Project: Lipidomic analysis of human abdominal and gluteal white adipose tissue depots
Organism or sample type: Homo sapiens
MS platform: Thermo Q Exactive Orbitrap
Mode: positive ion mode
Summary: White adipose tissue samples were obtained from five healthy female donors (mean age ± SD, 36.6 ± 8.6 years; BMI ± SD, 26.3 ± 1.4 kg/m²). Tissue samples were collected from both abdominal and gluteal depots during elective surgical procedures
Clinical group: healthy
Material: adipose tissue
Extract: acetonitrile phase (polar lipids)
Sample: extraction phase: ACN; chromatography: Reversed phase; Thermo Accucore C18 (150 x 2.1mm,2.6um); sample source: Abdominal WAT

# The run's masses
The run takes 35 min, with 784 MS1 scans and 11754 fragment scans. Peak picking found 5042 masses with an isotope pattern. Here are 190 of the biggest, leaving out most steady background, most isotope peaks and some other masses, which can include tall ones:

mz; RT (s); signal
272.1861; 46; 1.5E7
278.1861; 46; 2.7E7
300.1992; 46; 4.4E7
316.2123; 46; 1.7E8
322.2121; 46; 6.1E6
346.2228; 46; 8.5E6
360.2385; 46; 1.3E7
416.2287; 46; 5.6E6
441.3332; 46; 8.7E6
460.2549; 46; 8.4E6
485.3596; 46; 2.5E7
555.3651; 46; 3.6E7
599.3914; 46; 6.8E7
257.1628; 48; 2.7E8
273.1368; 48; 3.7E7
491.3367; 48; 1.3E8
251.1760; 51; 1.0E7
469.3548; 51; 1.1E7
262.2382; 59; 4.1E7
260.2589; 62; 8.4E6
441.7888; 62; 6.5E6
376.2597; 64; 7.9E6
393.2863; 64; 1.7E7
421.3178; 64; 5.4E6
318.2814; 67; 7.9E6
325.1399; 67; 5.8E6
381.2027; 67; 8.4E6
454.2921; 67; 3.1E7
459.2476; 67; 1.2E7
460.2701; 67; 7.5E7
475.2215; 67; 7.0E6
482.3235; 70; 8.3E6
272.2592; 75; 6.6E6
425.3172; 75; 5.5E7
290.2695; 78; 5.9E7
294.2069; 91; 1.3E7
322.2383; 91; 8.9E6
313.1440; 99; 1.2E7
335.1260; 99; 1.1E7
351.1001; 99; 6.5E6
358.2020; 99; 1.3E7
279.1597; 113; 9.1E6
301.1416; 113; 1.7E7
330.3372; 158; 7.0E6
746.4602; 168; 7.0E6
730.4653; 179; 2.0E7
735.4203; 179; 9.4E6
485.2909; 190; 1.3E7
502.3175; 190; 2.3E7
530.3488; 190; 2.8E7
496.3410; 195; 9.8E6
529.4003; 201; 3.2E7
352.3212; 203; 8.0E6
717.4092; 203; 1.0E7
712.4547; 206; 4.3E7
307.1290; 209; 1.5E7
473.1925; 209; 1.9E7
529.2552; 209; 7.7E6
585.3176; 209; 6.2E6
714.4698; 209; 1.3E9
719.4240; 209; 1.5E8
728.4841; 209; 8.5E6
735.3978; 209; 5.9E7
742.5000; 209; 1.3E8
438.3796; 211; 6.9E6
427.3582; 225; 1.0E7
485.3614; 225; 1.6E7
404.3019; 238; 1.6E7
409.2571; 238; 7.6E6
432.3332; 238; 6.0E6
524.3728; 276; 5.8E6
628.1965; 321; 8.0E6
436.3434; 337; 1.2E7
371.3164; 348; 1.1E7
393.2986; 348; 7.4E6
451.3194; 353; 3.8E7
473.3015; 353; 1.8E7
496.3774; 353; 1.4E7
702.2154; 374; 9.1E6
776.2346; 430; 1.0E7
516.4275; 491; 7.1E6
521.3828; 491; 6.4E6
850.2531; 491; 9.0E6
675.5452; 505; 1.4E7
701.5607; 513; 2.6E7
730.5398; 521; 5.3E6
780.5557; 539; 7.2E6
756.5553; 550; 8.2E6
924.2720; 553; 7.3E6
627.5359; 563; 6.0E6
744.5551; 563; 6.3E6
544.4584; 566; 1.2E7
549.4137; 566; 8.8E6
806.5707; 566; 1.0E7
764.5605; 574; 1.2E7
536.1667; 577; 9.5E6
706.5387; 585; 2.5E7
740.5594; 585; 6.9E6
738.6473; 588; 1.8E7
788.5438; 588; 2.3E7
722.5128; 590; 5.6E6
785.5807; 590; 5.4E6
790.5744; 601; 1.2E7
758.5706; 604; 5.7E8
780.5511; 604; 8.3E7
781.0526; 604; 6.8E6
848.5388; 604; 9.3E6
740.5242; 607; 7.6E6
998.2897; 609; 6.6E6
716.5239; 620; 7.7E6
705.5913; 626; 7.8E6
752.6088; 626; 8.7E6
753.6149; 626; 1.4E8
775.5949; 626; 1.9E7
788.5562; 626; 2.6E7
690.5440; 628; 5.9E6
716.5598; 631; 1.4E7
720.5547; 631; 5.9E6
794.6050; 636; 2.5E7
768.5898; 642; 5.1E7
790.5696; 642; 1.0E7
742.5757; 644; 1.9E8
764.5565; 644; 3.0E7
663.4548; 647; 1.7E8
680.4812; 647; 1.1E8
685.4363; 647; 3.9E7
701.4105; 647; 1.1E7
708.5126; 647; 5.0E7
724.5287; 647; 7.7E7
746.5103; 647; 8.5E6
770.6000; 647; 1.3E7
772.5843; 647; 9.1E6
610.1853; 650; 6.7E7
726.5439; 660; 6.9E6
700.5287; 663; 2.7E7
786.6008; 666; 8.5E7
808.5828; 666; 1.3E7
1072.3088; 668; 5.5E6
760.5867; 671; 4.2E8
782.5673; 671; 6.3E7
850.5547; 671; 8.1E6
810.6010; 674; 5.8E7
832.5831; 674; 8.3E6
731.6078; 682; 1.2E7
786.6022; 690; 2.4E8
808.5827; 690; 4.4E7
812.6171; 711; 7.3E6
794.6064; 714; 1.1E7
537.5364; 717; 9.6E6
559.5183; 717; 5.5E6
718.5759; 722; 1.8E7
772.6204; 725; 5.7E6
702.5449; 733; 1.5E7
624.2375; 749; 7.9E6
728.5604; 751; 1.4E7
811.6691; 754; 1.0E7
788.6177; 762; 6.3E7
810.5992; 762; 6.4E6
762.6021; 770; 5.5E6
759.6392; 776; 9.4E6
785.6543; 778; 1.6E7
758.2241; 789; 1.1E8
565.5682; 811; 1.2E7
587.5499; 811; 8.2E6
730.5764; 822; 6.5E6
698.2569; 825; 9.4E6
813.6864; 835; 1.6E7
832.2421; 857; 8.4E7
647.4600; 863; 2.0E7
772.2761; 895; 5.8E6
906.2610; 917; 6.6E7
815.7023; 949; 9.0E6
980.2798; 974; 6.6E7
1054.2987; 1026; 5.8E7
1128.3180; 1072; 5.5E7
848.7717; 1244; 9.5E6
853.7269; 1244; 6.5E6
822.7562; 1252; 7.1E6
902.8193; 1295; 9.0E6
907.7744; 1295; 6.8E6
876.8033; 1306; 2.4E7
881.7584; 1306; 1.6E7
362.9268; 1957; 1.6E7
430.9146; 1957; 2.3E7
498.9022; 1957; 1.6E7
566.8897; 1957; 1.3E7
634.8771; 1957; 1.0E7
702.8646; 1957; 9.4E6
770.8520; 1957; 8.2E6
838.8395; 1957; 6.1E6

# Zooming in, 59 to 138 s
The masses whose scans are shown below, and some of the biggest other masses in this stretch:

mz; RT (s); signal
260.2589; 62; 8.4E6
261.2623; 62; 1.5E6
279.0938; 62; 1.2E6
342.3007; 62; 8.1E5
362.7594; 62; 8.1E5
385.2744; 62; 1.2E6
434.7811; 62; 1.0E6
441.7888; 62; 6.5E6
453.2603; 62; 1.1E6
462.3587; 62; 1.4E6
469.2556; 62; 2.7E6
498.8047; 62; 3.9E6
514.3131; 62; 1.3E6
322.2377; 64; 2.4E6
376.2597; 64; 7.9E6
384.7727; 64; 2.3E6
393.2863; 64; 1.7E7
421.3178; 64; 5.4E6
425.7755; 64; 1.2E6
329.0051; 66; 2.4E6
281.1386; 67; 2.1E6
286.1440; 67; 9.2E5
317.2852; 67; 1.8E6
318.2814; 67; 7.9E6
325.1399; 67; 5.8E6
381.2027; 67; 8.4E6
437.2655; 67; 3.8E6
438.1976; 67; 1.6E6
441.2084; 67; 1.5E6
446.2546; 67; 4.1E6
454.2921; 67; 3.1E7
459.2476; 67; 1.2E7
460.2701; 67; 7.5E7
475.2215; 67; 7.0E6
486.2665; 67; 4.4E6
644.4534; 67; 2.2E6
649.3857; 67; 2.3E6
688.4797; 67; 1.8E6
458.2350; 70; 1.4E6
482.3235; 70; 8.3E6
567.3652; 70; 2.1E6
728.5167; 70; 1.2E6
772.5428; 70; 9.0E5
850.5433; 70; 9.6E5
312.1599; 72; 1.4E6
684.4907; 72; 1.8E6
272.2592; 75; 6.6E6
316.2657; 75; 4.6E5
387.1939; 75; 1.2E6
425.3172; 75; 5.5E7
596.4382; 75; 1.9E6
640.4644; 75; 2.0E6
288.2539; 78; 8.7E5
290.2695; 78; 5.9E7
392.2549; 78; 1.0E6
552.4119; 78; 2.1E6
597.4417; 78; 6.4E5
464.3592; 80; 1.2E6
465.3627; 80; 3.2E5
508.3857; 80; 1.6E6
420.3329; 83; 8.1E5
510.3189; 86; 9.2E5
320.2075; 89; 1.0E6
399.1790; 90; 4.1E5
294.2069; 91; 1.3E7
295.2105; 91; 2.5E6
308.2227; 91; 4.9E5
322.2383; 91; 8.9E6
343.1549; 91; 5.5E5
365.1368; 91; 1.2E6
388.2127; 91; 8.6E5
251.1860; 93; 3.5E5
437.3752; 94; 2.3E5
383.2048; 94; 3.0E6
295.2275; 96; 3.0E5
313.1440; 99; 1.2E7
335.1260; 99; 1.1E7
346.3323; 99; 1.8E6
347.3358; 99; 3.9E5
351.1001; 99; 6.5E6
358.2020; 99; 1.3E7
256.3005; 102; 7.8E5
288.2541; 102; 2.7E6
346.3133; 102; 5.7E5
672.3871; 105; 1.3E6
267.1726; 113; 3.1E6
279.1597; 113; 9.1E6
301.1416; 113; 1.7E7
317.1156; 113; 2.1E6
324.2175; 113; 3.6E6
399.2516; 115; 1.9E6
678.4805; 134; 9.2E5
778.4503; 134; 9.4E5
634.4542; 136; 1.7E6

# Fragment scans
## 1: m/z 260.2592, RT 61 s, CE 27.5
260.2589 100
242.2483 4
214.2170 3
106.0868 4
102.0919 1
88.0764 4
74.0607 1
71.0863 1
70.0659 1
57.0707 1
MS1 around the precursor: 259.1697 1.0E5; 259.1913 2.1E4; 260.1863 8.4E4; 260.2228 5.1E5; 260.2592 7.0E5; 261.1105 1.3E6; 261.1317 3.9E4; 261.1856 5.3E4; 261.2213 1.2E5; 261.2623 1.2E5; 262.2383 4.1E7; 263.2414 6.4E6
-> Ion formula C15H34NO2+; adduct and structure open. Confidence 1.00.
Annotated peaks: 57.0707 = C4H9+; 71.0863 = C5H11+; 214.2170 = C13H28NO+ loss of C2H6O; 242.2483 = C15H32NO+ loss of H2O; 260.2589 = C15H34NO2+ precursor

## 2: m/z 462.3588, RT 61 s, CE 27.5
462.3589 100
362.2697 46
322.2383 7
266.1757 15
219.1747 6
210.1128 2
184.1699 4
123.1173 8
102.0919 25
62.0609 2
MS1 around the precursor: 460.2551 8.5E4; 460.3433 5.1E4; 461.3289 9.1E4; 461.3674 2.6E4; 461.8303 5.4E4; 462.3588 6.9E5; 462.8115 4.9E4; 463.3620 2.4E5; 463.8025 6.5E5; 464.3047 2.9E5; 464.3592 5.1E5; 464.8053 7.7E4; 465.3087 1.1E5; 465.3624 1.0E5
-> Ion C28H48NO4+, likely [M+H]+ of C28H47NO4; structure open. Confidence 0.97.
Structure candidates for C28H47NO4 [M+H]+, most likely first: CC(C)(C)c1cc(CCC(=O)OCCN2C(C)(C)CC(O)CC2(C)C)cc(C(C)(C)C)c1O (in silico), p=18%; CC(C)(C)c1cc(CCC(=O)OC2CC(C)(C)N(CCO)C(C)(C)C2)cc(C(C)(C)C)c1O, p=6%; CCCCc1cc(CCC(=O)OCCN2C(C)(C)CC(O)CC2(C)C)cc(CCCC)c1O, p=5%; not listed, p=71%
Annotated peaks: 62.0609 = C2H8NO+; 102.0919 = C5H12NO+; 123.1173 = C9H15+; 184.1699 = C11H22NO+; 210.1128 = C11H16NO3+; 219.1747 = C15H23O+; 266.1757 = C15H24NO3+; 322.2383 = C19H32NO3+; 362.2697 = C22H36NO3+; 462.3589 = C28H48NO4+ precursor

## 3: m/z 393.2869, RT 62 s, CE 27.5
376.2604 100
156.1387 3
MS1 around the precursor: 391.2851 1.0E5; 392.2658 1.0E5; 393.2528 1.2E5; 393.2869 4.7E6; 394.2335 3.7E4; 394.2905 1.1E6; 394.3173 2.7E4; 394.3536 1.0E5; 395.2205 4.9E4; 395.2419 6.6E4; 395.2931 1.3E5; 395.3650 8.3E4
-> Ion formula C21H37N4O3+; adduct and structure open. Confidence 0.98.
Annotated peaks: 376.2604 = C21H34N3O3+ loss of NH3

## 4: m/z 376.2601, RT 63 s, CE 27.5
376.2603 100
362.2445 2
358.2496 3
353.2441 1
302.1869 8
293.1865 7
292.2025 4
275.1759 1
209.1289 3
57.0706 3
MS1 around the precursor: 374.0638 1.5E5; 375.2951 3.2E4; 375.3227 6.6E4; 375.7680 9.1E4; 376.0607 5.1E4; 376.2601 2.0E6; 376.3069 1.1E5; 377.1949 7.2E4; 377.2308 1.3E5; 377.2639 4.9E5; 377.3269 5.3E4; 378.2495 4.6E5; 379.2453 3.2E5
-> Comes out with scan 3, which has this ion among its fragments, so it may be a piece formed before the scan. Going by this scan only: Ion formula C21H34N3O3+; adduct and structure open. Confidence 0.93. Likely class: Benzene and substituted derivatives.
Annotated peaks: 57.0706 = C4H9+; 209.1289 = C11H17N2O2+; 275.1759 = C16H23N2O2+; 292.2025 = C16H26N3O2+ loss of C5H8O; 293.1865 = C16H25N2O3+ loss of C5H9N; 302.1869 = C17H24N3O2+ loss of C4H10O; 358.2496 = C21H32N3O2+ loss of H2O; 362.2445 = C20H32N3O3+ loss of CH2; 376.2603 = C21H34N3O3+ precursor

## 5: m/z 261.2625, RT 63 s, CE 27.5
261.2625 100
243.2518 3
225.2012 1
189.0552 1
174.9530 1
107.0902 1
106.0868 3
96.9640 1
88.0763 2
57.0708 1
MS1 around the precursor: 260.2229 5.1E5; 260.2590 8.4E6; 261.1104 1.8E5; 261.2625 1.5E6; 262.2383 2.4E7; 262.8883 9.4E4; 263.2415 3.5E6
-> Ion formula C15H34NO2+; adduct and structure open. What was isolated is the M+1 isotope of that ion.

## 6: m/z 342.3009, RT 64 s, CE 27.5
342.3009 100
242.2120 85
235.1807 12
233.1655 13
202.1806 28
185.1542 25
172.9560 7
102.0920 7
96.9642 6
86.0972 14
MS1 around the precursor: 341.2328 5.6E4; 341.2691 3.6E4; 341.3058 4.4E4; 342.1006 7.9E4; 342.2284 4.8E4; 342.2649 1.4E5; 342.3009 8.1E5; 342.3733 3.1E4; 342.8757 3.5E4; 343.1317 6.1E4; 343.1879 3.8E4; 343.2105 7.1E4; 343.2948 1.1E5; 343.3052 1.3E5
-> Ion C20H40NO3+, likely [M+H]+ of C20H39NO3; structure open. Confidence 0.89.
Structure candidates for C20H39NO3 [M+H]+, most likely first: CCCCCCCCC(=O)OCCN1C(C)(C)CC(O)CC1(C)C (in silico), p=15%; not listed, p=85%
Annotated peaks: 86.0972 = C5H12N+; 102.0920 = C5H12NO+; 185.1542 = C11H21O2+; 202.1806 = C11H24NO2+; 242.2120 = C14H28NO2+; 342.3009 = C20H40NO3+ precursor

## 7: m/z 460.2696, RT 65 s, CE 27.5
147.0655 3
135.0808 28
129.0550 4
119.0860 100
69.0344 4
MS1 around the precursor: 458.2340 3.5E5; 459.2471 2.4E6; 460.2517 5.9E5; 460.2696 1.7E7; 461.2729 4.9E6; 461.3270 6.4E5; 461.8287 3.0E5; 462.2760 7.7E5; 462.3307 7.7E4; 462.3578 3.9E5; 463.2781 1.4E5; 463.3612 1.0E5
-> Candidate ion formulas, none certain: C26H38NO6+, score 0.52. Assuming C26H38NO6+: fragments: 135.0808 C9H11O+, 119.0860 C9H11+. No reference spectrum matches.

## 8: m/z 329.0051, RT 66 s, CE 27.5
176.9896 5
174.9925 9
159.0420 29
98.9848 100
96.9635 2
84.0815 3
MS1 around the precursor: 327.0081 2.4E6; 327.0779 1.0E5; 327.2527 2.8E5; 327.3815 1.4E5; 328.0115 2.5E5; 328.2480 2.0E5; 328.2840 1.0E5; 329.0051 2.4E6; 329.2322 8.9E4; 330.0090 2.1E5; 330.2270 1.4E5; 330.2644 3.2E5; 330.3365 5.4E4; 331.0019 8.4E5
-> Ion formula probably C9H19Cl3O4P+. What was isolated is the M+2 isotope of that ion.

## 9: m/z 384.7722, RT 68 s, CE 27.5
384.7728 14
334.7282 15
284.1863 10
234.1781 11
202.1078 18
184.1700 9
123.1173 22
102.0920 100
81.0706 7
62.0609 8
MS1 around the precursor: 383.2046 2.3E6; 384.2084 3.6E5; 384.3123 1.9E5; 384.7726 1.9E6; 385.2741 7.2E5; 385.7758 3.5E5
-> Reads as multiply charged ion. This ion alone may not settle the call. Confidence 0.90.

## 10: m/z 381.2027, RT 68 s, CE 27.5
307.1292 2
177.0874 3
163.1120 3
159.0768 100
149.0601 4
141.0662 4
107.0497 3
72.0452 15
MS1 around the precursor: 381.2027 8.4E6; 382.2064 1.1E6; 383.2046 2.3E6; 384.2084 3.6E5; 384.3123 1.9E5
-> Ion C19H29N2O6+, likely [M+H]+ of C19H28N2O6; structure open. Confidence 0.77.
Annotated peaks: 72.0452 = C3H6NO+; 141.0662 = C6H9N2O2+; 159.0768 = C6H11N2O3+

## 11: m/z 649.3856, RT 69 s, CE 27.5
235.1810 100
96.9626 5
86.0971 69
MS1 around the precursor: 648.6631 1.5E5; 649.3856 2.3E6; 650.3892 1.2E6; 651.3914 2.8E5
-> Small ions: 86.0971 C5H12N+. Candidate ion formulas, none certain: C38H53N2O7+, score 0.22. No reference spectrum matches.

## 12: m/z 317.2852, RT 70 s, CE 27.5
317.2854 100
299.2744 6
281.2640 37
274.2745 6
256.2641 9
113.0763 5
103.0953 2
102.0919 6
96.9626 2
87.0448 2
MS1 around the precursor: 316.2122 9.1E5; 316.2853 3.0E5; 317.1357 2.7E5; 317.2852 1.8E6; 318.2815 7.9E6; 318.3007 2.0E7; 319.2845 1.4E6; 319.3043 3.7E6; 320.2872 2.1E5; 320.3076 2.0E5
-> Mass differences fit H2O to 299.2744, 2 H2O to 281.2640. Small ions: 102.0919 C5H12NO+, 87.0448 C4H7O2+. No formula scored well. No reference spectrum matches.

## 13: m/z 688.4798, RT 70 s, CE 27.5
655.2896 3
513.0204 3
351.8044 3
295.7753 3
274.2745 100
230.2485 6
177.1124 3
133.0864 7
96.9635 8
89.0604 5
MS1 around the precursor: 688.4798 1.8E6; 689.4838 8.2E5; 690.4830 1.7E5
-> Candidate ion formulas, none certain: C40H66NO8+, score 0.73. If right, neutral C40H65NO8, [M+H]+. Assuming C40H66NO8+: assigned ions: 274.2745 C16H36NO2+, 230.2485 C14H32NO+. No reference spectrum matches.

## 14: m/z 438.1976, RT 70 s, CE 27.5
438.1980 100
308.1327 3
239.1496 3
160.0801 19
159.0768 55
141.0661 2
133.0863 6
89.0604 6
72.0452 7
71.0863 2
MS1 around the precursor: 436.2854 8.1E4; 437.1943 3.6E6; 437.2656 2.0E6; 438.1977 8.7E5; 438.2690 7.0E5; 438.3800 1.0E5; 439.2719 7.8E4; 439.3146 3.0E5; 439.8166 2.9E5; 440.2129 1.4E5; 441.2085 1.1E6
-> Small ions: 159.0768 C6H11N2O3+, 133.0863 C6H13O3+, 89.0604 C4H9O2+. No formula scored well. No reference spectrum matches.

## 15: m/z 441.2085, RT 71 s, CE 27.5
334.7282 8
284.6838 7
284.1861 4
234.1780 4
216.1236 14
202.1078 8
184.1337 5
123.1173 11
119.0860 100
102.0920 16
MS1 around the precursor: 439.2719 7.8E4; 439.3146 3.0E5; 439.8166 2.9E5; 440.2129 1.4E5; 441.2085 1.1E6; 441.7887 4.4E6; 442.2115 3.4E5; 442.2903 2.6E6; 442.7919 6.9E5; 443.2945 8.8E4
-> Candidate ion formulas, none certain: C17H33N2O11+, score 0.65. If right, neutral C17H32N2O11, [M+H]+. Assuming C17H33N2O11+: fragment formulas: 216.1236 C10H18NO4+, 202.1078 C9H16NO4+, 184.1337 C10H18NO2+, 123.1173 C9H15+, 119.0860 C9H11+, 102.0920 C5H12NO+. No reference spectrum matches.

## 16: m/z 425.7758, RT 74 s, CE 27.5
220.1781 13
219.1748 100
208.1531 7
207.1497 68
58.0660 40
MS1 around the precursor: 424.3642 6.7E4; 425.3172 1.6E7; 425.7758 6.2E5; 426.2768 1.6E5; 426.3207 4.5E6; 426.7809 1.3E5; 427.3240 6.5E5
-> Reads as multiply charged ion. This ion alone may not settle the call. Confidence 0.90. The spectrum may be mixed.

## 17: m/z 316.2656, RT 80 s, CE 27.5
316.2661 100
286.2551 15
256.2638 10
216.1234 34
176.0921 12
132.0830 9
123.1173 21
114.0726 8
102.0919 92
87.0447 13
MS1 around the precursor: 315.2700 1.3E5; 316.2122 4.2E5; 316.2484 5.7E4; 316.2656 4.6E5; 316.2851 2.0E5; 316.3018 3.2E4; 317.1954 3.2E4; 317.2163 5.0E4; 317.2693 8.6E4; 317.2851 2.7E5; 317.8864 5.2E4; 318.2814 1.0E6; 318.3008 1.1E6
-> Small ions: 123.1173 C9H15+, 102.0919 C5H12NO+, 87.0447 C4H7O2+. No formula scored well. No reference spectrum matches. The spectrum may be mixed.

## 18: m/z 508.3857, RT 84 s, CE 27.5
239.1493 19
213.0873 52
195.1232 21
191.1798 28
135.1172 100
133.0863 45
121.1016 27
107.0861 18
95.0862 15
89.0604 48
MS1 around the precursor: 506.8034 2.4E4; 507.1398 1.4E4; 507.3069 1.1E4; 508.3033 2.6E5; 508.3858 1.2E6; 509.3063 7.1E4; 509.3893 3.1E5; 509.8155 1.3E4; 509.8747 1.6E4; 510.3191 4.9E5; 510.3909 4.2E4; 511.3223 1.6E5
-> Ion C26H54NO8+, likely [M+NH4]+ of C26H50O8; structure open. Confidence 0.76.
Annotated peaks: 89.0604 = C4H9O2+; 95.0862 = C7H11+; 107.0861 = C8H11+; 121.1016 = C9H13+; 133.0863 = C6H13O3+; 135.1172 = C10H15+; 191.1798 = C14H23+; 195.1232 = C8H19O5+; 239.1493 = C10H23O6+

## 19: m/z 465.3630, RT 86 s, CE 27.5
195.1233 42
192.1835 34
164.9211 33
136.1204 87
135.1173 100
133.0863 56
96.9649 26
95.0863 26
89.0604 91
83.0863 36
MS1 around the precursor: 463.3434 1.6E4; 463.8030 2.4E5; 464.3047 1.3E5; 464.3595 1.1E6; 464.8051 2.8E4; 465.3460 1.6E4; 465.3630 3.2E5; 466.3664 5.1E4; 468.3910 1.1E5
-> Small ions: 135.1173 C10H15+, 133.0863 C6H13O3+, 95.0863 C7H11+, 89.0604 C4H9O2+, 83.0863 C6H11+. No formula scored well. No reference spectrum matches.

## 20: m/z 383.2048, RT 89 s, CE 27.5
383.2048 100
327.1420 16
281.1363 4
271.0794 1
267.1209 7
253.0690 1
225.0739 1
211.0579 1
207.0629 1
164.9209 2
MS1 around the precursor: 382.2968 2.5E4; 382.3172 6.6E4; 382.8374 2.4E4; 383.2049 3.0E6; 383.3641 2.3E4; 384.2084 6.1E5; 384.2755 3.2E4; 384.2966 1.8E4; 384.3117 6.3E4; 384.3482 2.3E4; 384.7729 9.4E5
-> [M+Na]+ of C18H32O7, probably Tributyl citrate, CCCCOC(=O)CC(O)(CC(=O)OCCCC)C(=O)OCCCC. Confidence 0.88. Likely class: Carboxylic acids and derivatives.
Structure candidates for C18H32O7 [M+Na]+, most likely first: Tributyl citrate, CCCCOC(=O)CC(O)(CC(=O)OCCCC)C(=O)OCCCC, p=88%; tris(2-methylpropyl) 2-hydroxypropane-1,2,3-tricarboxylate, CC(C)COC(=O)CC(O)(CC(=O)OCC(C)C)C(=O)OCC(C)C, p=6%; not listed, p=6%
Annotated peaks: 207.0629 = C9H12NaO4+; 253.0690 = C10H14NaO6+; 267.1209 = C12H20NaO5+; 271.0794 = C10H16NaO7+; 281.1363 = C13H22NaO5+; 327.1420 = C14H24NaO7+ loss of C4H8; 383.2048 = C18H32NaO7+ precursor

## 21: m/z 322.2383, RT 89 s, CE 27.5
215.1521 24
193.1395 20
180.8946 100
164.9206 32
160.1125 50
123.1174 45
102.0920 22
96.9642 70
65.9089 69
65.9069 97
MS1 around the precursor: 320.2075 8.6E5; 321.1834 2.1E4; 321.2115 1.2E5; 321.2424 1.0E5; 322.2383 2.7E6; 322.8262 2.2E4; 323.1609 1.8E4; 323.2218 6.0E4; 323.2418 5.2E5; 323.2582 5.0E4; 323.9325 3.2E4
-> Ion formula probably C19H32NO3+. A better scan would help confirm this. Much of the strong signal is not assigned to this ion.

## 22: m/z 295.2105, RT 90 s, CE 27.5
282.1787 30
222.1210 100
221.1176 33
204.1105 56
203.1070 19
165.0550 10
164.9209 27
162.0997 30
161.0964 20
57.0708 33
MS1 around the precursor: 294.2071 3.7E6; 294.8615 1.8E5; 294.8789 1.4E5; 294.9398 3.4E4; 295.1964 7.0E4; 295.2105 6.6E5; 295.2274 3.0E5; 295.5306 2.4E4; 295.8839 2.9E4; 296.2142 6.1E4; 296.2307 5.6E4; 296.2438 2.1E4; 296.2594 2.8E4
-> Ion formula C17H28NO3+; adduct and structure open. What was isolated is the M+1 isotope of that ion. The spectrum may be mixed.

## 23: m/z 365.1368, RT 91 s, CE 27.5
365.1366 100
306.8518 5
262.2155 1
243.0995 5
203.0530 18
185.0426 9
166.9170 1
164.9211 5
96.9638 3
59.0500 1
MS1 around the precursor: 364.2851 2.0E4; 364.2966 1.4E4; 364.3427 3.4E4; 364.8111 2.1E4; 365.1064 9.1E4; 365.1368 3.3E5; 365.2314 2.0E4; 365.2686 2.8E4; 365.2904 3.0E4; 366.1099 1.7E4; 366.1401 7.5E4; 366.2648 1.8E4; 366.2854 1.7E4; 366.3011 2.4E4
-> Ion formula probably C20H22NaO5+. This ion alone may not settle the call.

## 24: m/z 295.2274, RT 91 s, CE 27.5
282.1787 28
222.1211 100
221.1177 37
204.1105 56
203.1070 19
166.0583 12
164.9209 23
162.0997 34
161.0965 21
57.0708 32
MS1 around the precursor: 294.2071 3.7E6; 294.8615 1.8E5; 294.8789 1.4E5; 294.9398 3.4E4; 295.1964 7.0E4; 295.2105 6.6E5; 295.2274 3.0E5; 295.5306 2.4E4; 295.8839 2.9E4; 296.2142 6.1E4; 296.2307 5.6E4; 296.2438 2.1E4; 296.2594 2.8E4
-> Ion formula C18H31O3+; adduct and structure open. A better scan would help confirm this. Much of the strong signal is not assigned to this ion. The spectrum may be mixed.

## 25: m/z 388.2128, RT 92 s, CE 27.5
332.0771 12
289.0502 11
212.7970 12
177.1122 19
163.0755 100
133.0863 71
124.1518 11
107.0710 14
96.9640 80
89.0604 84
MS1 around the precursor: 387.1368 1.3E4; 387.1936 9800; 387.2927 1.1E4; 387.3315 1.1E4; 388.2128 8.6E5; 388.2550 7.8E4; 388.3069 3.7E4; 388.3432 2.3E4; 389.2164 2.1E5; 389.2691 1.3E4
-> Ion formula probably C22H30NO5+. This spectrum alone may not be enough to confirm it. Confidence 0.81.
Annotated peaks: 107.0710 = C4H11O3+; 163.0755 = C10H11O2+

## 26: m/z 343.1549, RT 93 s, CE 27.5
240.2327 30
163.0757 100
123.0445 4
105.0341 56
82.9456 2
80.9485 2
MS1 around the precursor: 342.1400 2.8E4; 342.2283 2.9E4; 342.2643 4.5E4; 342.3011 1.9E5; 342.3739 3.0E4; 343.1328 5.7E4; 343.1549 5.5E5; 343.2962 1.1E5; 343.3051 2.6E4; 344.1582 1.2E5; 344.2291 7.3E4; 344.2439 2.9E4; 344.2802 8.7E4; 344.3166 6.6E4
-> [M+H]+ of C20H22O5; best candidate, uncertain: Di(propylene glycol) dibenzoate, CC(COCC(C)OC(=O)c1ccccc1)OC(=O)c1ccccc1. Confidence 0.59. Likely class: Benzene and substituted derivatives.
Structure candidates for C20H22O5 [M+H]+, most likely first: Di(propylene glycol) dibenzoate, CC(COCC(C)OC(=O)c1ccccc1)OC(=O)c1ccccc1, p=59%; 2-(2-benzoyloxypropoxy)propyl benzoate, CC(COC(=O)c1ccccc1)OCC(C)OC(=O)c1ccccc1, p=11%; 3-(3-benzoyloxypropoxy)propyl benzoate, O=C(OCCCOCCCOC(=O)c1ccccc1)c1ccccc1, p=10%; 2-(1-benzoyloxypropan-2-yloxy)propyl benzoate, CC(COC(=O)c1ccccc1)OC(C)COC(=O)c1ccccc1, p=9%; not listed, p=11%
Annotated peaks: 105.0341 = C7H5O+; 123.0445 = C7H7O2+; 163.0757 = C10H11O2+

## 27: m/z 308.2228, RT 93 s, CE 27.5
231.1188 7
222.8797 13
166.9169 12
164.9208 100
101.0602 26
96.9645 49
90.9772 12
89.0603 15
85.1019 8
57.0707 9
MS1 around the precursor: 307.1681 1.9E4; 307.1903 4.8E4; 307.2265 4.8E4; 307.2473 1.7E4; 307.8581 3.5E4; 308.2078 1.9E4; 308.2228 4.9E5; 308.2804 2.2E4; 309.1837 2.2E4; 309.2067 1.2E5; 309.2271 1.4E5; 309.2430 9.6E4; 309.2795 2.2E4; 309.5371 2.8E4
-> Ion formula C18H30NO3+; adduct and structure open. This ion alone may not settle the call. Much of the strong signal is not assigned to this ion.

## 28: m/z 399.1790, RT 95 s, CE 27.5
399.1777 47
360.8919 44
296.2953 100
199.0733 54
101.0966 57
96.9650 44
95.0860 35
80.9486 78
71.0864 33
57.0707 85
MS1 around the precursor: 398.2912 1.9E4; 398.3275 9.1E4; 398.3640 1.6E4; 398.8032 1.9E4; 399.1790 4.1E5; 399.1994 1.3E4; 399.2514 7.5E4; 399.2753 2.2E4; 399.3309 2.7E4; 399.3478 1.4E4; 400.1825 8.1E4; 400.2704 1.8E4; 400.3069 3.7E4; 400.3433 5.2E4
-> Ion formula C18H32KO7+; adduct and structure open. This ion alone may not settle the call. Much of the strong signal is not assigned to this ion.

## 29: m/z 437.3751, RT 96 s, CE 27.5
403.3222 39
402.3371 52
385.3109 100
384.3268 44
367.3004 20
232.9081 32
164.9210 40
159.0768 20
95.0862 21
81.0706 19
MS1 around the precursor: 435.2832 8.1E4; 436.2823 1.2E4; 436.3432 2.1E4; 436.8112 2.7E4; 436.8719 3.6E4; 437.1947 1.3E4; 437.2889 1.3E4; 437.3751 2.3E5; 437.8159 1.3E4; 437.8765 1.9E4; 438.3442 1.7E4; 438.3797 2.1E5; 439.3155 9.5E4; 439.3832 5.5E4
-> Mass differences fit H2O + NH3 to 402.3371. Small ions: 159.0768 C6H11N2O3+, 95.0862 C7H11+, 81.0706 C6H9+. No formula scored well. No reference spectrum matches.

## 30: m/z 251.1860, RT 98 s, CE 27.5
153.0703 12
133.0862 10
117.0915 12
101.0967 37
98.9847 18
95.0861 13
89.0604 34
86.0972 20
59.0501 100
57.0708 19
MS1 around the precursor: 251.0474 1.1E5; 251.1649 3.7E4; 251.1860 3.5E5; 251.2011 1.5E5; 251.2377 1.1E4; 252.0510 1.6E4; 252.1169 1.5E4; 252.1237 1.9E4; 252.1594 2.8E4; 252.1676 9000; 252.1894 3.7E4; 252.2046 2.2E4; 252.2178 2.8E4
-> Small ions: 133.0862 C6H13O3+, 117.0915 C6H13O2+, 101.0967 C6H13O+, 89.0604 C4H9O2+, 86.0972 C5H12N+. No formula scored well. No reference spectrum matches. The spectrum may be mixed.

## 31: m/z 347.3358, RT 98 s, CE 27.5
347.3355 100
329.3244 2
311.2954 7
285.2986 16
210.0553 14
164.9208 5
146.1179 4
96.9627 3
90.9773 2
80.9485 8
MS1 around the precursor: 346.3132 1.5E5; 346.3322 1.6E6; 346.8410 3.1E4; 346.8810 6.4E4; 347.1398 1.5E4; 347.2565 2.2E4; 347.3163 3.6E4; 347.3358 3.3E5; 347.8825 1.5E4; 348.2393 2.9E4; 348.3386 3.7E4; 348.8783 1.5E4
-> Ion formula C20H44NO3+; adduct and structure open. What was isolated is the M+1 isotope of that ion.

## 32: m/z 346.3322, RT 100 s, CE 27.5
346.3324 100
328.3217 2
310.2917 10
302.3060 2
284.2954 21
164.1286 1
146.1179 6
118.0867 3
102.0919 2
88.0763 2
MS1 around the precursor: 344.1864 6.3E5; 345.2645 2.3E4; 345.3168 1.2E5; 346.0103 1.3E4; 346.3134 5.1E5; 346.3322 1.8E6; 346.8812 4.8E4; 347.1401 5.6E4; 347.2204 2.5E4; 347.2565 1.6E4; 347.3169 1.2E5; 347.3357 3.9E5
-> Ion C20H44NO3+, likely [M+H]+ of C20H43NO3; structure open. Confidence 0.85. Likely class: Organonitrogen compounds.
Structure candidates for C20H43NO3 [M+H]+, most likely first: CCCCCCCCCCCCCOCCCN(CCO)CCO (in silico), p=12%; CC(C)CCCCCCCCCCOCCCN(CCO)CCO, p=9%; not listed, p=79%
Annotated peaks: 88.0763 = C4H10NO+; 102.0919 = C5H12NO+; 118.0867 = C5H12NO2+; 146.1179 = C7H16NO2+; 164.1286 = C7H18NO3+; 284.2954 = C18H38NO+ loss of C2H6O2; 302.3060 = C18H40NO2+ loss of C2H4O; 328.3217 = C20H42NO2+ loss of H2O; 346.3324 = C20H44NO3+ precursor

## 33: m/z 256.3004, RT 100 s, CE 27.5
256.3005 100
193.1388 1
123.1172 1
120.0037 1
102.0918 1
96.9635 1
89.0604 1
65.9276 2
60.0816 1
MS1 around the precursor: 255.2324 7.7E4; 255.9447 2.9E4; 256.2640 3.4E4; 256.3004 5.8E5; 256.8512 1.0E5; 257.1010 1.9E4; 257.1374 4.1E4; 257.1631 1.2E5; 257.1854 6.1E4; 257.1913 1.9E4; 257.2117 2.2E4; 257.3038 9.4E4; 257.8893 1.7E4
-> Ion formula probably C17H38N+.

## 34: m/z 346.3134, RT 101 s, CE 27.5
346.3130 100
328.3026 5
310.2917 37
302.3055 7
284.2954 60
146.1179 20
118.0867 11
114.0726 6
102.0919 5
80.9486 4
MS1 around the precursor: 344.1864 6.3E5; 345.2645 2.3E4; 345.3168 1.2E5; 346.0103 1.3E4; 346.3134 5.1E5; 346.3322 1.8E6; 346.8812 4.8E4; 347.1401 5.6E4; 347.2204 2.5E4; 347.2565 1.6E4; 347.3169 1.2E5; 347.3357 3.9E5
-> Mass differences fit 2 H2O to 310.2917. Small ions: 146.1179 C7H16NO2+, 118.0867 C5H12NO2+, 102.0919 C5H12NO+. No formula scored well. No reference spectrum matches. The spectrum may be mixed.

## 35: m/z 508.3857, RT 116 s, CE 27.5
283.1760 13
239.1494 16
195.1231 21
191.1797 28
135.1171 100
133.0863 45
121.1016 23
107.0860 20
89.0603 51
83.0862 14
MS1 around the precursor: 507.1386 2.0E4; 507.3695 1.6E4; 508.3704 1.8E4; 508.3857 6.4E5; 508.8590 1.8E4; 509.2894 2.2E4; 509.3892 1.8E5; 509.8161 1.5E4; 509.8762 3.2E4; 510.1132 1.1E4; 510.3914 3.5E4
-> Ion C26H54NO8+, likely [M+NH4]+ of C26H50O8; structure open. Confidence 0.78.
Annotated peaks: 83.0862 = C6H11+; 89.0603 = C4H9O2+; 107.0860 = C8H11+; 121.1016 = C9H13+; 133.0863 = C6H13O3+; 135.1171 = C10H15+; 191.1797 = C14H23+; 195.1231 = C8H19O5+; 239.1494 = C10H23O6+; 283.1760 = C12H27O7+

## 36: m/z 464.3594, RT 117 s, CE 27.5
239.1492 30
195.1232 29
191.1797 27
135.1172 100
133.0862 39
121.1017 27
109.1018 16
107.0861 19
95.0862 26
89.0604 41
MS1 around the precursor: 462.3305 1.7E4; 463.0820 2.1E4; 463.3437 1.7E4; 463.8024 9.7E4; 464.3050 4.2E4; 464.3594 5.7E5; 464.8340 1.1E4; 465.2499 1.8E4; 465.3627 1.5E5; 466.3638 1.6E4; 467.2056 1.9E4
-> Ion formula probably C24H50NO7+. This spectrum alone may not be enough to confirm it. Confidence 0.81.
Structure candidates for C24H46O7 [M+NH4]+, most likely first: Tetraethylene glycol di(2-ethylhexanoate), CCCCC(CC)C(=O)OCCOCCOCCOCCOC(=O)C(CC)CCCC, p=48%; 2-[2-[2-(2-octanoyloxyethoxy)ethoxy]ethoxy]ethyl octanoate, CCCCCCCC(=O)OCCOCCOCCOCCOC(=O)CCCCCCC, p=3%; not listed, p=49%
Annotated peaks: 95.0862 = C7H11+; 107.0861 = C8H11+; 109.1018 = C8H13+; 121.1017 = C9H13+; 135.1172 = C10H15+; 191.1797 = C14H23+; 195.1232 = C8H19O5+; 239.1492 = C10H23O6+

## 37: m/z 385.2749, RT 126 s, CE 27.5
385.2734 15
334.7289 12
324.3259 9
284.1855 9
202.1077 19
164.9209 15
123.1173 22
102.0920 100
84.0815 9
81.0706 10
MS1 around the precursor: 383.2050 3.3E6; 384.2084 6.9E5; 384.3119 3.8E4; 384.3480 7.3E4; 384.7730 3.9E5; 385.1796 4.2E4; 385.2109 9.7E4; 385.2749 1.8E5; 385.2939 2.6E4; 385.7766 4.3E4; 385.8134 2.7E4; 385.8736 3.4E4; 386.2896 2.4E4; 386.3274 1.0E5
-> Ion formula probably C25H37O3+. This spectrum alone may not be enough to confirm it. Much of the strong signal is not assigned to this ion. The spectrum may be mixed.

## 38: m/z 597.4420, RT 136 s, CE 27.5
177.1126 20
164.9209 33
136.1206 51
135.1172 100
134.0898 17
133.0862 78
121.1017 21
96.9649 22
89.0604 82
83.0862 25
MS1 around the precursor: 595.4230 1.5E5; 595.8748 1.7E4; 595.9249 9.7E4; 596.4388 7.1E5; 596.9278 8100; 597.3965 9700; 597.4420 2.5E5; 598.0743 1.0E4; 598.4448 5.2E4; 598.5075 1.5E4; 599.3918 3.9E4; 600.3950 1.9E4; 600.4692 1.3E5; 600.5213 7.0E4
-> Small ions: 135.1172 C10H15+, 133.0862 C6H13O3+, 121.1017 C9H13+, 89.0604 C4H9O2+, 83.0862 C6H11+. No formula scored well. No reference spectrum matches.

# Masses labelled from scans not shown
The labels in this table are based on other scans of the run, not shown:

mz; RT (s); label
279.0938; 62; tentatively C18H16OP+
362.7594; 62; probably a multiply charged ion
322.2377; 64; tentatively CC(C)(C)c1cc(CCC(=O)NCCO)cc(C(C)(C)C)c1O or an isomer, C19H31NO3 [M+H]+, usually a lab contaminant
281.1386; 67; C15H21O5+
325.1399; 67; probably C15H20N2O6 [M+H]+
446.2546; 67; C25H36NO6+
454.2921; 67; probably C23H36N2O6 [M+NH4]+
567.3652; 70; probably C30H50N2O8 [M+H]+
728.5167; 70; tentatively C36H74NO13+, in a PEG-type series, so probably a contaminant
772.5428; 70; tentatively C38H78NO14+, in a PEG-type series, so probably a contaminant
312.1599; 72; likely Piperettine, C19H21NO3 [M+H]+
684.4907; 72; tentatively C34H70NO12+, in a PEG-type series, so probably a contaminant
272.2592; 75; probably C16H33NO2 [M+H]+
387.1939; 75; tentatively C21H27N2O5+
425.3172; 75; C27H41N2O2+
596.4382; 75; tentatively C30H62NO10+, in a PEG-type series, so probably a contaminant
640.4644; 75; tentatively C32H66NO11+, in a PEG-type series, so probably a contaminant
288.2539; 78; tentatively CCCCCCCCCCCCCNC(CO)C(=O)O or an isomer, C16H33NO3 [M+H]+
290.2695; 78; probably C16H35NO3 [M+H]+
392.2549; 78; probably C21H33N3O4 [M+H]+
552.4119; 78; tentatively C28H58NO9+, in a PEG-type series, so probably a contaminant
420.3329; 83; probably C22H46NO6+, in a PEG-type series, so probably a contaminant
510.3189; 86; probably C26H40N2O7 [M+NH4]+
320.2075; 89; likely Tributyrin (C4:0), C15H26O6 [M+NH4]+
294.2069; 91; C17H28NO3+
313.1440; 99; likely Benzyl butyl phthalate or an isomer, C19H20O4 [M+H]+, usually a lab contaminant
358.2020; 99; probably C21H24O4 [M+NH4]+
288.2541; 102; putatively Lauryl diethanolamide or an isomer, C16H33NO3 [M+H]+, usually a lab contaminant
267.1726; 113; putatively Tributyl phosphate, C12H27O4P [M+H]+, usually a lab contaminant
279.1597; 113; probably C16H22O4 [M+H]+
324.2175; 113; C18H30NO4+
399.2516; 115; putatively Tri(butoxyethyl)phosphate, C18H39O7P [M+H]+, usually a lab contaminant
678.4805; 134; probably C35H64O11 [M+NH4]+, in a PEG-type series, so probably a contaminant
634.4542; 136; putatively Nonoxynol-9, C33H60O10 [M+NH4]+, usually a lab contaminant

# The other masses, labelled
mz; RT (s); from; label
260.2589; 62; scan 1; C15H34NO2+
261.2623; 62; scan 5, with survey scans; probably an isotope peak of 260.2589
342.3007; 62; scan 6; probably C20H39NO3 [M+H]+
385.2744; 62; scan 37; tentatively C25H37O3+ (the spectrum may be mixed)
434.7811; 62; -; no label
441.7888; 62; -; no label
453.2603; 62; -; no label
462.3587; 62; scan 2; probably C28H47NO4 [M+H]+
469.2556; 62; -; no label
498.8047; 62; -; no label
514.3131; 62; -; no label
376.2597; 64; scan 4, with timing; C21H34N3O3+, probably an in-source fragment of the molecule that gives 393.2863 (C21H37N4O3+)
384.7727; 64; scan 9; probably a multiply charged ion
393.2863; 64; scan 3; C21H37N4O3+
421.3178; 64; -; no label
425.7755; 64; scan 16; probably a multiply charged ion
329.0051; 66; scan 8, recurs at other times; perhaps an isotope peak of C9H19Cl3O4P+ (perhaps background, or a peak's tail)
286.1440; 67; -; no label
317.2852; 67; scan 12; no label
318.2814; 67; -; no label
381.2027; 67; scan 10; probably C19H28N2O6 [M+H]+
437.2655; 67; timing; probably [M+H]+ of the molecule that gives 454.2921 (C23H36N2O6)
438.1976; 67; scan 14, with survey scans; probably an isotope peak of 437.1942
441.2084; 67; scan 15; no label
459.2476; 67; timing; probably [M+Na]+ of the molecule that gives 454.2921 (C23H36N2O6)
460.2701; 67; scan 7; no label
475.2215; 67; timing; probably [M+K]+ of the molecule that gives 454.2921 (C23H36N2O6)
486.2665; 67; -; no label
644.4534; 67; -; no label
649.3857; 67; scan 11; no label
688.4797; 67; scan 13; no label
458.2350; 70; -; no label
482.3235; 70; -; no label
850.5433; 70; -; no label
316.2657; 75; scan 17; no label
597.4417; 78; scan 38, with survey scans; probably an isotope peak of 596.4382
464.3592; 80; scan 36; tentatively C24H50NO7+, in a PEG-type series, so probably a contaminant
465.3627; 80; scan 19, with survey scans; probably an isotope peak of 464.3592
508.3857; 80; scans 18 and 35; probably C26H50O8 [M+NH4]+, in a PEG-type series, so probably a contaminant
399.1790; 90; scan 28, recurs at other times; probably C18H32KO7+ (the spectrum may be mixed) (perhaps background, or a peak's tail)
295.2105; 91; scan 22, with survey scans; probably an isotope peak of 294.2069
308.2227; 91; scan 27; probably C18H30NO3+ (the spectrum may be mixed)
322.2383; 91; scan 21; tentatively C19H32NO3+ (the spectrum may be mixed)
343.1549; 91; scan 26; tentatively Di(propylene glycol) dibenzoate, C20H22O5 [M+H]+, usually a lab contaminant
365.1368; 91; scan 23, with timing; probably [M+Na]+ of the molecule that gives 343.1549 (tentatively Di(propylene glycol) dibenzoate), usually a lab contaminant
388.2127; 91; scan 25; tentatively C22H30NO5+
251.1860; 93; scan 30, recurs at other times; no label (perhaps background, or a peak's tail)
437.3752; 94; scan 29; no label
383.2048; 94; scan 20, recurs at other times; likely Tributyl citrate, C18H32O7 [M+Na]+, usually a lab contaminant (perhaps background, or a peak's tail)
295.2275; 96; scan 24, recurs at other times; probably C18H31O3+ (the spectrum may be mixed) (perhaps background, or a peak's tail)
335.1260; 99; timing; probably [M+Na]+ of the molecule that gives 313.1440 (likely Benzyl butyl phthalate or an isomer), usually a lab contaminant
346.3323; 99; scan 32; probably C20H43NO3 [M+H]+
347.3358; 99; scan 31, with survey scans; probably an isotope peak of 346.3323
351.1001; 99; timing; probably [M+K]+ of the molecule that gives 313.1440 (likely Benzyl butyl phthalate or an isomer), usually a lab contaminant
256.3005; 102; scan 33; tentatively C17H38N+
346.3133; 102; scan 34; no label
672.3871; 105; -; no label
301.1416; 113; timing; probably [M+Na]+ of the molecule that gives 279.1597 (C16H22O4)
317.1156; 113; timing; probably [M+K]+ of the molecule that gives 279.1597 (C16H22O4)
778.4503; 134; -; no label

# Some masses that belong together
- At 67 s, 4 masses probably come from one molecule, C23H36N2O6: 454.2921 [M+NH4]+, 437.2655 [M+H]+, 459.2476 [M+Na]+ and 475.2215 [M+K]+.
- At 91 s, 2 masses probably come from one molecule, tentatively Di(propylene glycol) dibenzoate (C20H22O5), usually a lab contaminant: 343.1549 [M+H]+ and 365.1368 [M+Na]+.
- At 99 s, 3 masses probably come from one molecule, likely Benzyl butyl phthalate or an isomer (C19H20O4), usually a lab contaminant: 313.1440 [M+H]+, 335.1260 [M+Na]+ and 351.1001 [M+K]+.
- At 113 s, 3 masses probably come from one molecule, C16H22O4: 279.1597 [M+H]+, 301.1416 [M+Na]+ and 317.1156 [M+K]+.